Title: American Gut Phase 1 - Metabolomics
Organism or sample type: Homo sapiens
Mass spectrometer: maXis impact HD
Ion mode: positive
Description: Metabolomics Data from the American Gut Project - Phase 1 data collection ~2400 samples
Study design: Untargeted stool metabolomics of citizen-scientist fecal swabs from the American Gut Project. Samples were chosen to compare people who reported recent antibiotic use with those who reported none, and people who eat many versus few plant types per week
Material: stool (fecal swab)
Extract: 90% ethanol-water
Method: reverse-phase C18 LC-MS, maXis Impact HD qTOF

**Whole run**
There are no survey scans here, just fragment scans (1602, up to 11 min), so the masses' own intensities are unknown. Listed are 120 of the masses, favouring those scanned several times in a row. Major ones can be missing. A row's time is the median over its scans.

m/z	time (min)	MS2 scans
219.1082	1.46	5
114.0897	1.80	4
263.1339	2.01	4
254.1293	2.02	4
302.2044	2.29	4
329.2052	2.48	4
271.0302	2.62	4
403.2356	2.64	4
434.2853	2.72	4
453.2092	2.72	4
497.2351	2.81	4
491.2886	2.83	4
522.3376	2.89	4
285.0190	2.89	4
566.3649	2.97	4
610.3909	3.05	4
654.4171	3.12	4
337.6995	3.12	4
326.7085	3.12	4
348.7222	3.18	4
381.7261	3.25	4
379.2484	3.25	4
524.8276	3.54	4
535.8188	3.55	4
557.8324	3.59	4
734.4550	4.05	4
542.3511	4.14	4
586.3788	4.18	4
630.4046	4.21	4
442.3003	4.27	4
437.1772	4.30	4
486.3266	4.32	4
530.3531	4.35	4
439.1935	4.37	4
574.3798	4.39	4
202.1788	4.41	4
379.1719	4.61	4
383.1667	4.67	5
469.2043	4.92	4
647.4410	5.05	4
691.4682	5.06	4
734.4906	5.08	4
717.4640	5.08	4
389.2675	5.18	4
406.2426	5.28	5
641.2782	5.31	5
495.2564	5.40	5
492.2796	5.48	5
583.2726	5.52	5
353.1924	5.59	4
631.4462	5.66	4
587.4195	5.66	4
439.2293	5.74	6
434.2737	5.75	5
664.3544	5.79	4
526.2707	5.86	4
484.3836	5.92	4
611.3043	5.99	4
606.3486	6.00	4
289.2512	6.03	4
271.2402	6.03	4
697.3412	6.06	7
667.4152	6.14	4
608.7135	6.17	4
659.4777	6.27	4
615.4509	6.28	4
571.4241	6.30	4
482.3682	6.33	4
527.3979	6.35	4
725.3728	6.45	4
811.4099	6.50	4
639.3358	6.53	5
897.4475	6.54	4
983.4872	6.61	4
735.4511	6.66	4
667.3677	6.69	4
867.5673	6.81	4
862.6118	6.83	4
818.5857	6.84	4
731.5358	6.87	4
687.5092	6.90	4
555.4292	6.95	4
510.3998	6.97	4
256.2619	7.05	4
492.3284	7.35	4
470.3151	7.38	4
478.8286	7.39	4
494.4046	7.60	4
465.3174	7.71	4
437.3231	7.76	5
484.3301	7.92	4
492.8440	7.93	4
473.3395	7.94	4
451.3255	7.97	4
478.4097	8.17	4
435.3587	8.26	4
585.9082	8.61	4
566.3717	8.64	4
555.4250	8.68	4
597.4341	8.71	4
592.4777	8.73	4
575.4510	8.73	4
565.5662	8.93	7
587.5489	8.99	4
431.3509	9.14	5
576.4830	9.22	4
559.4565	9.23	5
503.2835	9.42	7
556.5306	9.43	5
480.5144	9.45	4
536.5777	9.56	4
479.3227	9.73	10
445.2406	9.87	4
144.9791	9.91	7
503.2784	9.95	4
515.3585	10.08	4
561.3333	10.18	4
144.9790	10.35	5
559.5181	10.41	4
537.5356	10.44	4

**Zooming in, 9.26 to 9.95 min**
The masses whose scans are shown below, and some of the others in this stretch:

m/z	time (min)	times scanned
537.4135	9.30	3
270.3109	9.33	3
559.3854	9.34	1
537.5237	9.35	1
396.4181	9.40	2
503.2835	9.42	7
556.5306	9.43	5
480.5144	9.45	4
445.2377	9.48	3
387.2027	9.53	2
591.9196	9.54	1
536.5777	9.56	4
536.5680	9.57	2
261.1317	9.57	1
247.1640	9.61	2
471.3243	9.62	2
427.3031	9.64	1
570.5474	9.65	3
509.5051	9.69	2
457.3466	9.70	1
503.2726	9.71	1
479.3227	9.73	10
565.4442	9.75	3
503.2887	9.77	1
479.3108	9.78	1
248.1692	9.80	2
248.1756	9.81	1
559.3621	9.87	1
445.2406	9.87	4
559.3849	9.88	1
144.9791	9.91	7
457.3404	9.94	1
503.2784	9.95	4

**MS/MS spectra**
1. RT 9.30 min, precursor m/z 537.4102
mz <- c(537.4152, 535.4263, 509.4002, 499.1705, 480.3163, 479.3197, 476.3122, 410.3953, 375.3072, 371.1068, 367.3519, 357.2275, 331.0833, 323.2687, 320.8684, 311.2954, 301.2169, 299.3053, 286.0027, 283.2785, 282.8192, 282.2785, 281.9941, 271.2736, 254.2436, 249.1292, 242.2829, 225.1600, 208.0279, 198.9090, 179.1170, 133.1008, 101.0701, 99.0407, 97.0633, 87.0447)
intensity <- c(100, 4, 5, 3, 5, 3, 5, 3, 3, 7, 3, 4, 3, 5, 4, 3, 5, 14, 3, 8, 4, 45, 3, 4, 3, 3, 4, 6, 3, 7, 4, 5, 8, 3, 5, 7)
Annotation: Ion formula probably C30H58NaO6+. This ion alone may not settle the call.

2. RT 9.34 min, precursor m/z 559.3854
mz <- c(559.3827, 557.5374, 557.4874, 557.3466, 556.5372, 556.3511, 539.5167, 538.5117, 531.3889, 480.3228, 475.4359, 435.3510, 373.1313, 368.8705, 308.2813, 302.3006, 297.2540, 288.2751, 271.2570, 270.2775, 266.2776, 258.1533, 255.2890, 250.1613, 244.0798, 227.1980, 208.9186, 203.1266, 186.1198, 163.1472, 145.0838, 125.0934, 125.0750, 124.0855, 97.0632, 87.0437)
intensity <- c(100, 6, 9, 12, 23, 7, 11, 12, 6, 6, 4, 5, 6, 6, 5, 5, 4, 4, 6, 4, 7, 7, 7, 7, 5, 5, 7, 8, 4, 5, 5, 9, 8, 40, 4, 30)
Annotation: Neutral losses: CO to 531.3889. By mass alone: 163.1472 C12H19+, 87.0437 C4H7O2+. Formula: undetermined. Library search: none.

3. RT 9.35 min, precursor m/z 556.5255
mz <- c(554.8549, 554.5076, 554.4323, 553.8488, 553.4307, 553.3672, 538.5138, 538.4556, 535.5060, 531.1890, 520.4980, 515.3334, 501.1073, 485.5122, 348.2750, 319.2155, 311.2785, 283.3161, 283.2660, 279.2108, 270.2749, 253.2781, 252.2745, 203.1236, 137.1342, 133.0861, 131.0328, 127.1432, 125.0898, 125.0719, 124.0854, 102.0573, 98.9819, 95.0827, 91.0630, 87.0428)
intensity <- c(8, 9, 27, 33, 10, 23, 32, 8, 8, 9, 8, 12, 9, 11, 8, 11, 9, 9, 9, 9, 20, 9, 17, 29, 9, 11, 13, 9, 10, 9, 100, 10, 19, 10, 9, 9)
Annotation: Neutral losses: H2O to 538.5138. Formula: undetermined. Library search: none.

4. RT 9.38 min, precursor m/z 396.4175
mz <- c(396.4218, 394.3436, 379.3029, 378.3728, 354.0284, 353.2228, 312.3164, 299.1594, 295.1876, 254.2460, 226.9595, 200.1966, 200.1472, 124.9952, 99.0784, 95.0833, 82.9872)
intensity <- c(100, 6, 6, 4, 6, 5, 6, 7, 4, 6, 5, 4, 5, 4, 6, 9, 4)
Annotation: Ion formula probably C26H54NO+. A better scan would help confirm this.

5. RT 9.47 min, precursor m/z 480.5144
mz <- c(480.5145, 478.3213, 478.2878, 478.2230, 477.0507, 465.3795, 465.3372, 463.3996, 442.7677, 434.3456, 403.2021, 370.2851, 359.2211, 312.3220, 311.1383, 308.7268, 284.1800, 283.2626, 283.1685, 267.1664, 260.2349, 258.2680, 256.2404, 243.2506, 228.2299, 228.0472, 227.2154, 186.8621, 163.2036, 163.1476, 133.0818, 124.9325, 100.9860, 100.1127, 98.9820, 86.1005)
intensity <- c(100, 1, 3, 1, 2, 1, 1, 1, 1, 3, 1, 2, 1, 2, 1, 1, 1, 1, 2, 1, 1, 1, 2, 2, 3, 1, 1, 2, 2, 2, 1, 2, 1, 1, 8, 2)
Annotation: Ion formula probably C32H66NO+. A better scan would help confirm this.

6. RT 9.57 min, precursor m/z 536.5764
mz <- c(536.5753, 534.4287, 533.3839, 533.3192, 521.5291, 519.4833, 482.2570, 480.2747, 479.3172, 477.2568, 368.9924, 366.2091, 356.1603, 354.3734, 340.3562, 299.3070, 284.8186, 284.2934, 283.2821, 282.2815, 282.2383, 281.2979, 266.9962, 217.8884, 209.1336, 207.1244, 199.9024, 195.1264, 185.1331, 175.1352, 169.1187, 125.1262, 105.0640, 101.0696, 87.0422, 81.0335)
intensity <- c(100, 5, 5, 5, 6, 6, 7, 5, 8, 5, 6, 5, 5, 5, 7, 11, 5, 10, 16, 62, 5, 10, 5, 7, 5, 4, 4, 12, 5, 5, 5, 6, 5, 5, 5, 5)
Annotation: Ion formula probably C36H74NO+. A better scan would help confirm this.

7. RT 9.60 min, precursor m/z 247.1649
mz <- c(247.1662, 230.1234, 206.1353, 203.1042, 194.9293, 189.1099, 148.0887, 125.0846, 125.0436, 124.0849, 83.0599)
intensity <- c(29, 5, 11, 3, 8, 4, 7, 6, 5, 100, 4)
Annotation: Ion formula probably C12H19N6+. A better scan would help confirm this. Much of the strong signal is not assigned to this ion.

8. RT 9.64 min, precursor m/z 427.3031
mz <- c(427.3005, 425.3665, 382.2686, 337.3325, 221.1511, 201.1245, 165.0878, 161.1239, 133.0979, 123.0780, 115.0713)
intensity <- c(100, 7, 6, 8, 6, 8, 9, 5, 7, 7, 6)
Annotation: Ion formula probably C22H44NaO6+.
Peaks:
  123.0780: C6H12NaO+
  165.0878: C8H14NaO2+
  221.1511: C12H22NaO2+
  427.3005: C22H44NaO6+ precursor
Chance of each structure for C22H44O6 [M+Na]+:
  2-hexadecoxy-6-(hydroxymethyl)oxane-3,4,5-triol, CCCCCCCCCCCCCCCCOC1OC(CO)C(O)C(O)C1O 0.26
  not listed 0.74

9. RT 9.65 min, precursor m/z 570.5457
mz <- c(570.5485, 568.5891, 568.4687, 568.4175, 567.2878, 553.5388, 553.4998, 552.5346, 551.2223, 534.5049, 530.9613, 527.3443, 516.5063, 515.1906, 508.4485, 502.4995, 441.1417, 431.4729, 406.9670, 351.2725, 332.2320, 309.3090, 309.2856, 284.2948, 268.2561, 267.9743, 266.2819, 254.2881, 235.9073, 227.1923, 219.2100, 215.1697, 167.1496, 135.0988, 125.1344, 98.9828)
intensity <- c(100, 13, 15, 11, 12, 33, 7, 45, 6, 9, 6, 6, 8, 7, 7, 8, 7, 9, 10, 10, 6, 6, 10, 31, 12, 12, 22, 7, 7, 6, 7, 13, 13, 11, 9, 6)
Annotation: Ion C35H72NO4+, likely [M+H]+ of C35H71NO4; structure open.

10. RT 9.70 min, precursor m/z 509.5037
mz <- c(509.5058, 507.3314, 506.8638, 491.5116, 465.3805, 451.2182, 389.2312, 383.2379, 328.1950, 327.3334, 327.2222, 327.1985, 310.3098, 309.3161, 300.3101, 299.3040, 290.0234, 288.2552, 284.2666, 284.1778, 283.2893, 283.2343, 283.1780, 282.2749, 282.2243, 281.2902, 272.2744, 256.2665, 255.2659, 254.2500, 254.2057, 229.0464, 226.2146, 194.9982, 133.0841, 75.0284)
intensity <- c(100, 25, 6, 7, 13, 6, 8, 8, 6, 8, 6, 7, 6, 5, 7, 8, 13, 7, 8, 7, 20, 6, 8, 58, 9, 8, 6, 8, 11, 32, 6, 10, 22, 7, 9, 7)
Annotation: Ion formula probably C32H65N2O2+. A better scan would help confirm this.

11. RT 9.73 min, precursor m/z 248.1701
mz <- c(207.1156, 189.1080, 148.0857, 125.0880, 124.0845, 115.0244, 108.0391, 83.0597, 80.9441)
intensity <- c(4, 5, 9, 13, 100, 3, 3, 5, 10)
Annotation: Ion formula probably C12H19N6+. What was isolated is the M+1 isotope of that ion.

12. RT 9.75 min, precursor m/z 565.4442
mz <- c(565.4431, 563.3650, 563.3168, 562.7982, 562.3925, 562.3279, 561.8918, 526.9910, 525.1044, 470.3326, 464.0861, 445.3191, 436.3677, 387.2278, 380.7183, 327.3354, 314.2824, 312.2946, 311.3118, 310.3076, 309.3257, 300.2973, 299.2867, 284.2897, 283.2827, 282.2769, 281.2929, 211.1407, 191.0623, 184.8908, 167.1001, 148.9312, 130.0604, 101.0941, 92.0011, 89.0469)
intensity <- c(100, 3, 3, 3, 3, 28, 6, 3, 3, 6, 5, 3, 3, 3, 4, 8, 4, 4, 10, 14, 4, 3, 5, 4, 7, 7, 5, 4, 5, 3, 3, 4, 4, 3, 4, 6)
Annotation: Ion formula probably C32H62NaO6+. This ion alone may not settle the call.

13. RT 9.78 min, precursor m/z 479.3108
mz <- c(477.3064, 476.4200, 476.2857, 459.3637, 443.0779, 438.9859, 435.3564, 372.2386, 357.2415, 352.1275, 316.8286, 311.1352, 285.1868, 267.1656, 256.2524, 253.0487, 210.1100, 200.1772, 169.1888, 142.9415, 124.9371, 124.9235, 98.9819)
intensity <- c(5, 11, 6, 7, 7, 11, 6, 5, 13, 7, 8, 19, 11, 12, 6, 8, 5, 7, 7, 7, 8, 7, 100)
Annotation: Ion formula probably C24H48O7P+. A better scan would help confirm this.

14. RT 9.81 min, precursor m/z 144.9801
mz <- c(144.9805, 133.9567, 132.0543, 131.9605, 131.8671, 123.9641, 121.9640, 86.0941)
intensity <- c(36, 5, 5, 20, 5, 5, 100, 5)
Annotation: Likely inorganic or metal-containing ion.

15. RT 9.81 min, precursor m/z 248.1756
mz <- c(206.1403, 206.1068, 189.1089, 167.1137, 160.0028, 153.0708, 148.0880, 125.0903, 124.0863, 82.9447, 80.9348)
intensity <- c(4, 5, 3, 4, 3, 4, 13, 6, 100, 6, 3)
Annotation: By mass alone: 124.0863 C6H10N3+. Ranked ion formulas (unconfirmed): C14H22N3O+ 0.21. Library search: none.

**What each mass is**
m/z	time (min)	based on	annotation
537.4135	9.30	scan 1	tentatively C30H58NaO6+
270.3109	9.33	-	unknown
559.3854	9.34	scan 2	unknown
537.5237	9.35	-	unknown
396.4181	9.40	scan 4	tentatively C26H54NO+
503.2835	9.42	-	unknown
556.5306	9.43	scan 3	unknown
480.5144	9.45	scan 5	tentatively C32H66NO+
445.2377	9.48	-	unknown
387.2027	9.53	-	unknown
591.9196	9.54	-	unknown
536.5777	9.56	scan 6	tentatively C36H74NO+
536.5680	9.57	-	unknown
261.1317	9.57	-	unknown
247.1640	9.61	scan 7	tentatively C12H19N6+ (the spectrum may be mixed)
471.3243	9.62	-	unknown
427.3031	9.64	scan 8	tentatively C22H44NaO6+
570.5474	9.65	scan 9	probably C35H71NO4 [M+H]+
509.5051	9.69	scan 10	tentatively C32H65N2O2+
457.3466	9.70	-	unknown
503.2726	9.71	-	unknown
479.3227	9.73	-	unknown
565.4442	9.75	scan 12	tentatively C32H62NaO6+
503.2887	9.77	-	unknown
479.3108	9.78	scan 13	tentatively C24H48O7P+
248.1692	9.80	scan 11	perhaps an isotope peak of C12H19N6+
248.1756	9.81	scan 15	unknown
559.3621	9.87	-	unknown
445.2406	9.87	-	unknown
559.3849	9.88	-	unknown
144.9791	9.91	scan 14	probably an inorganic or metal-containing ion
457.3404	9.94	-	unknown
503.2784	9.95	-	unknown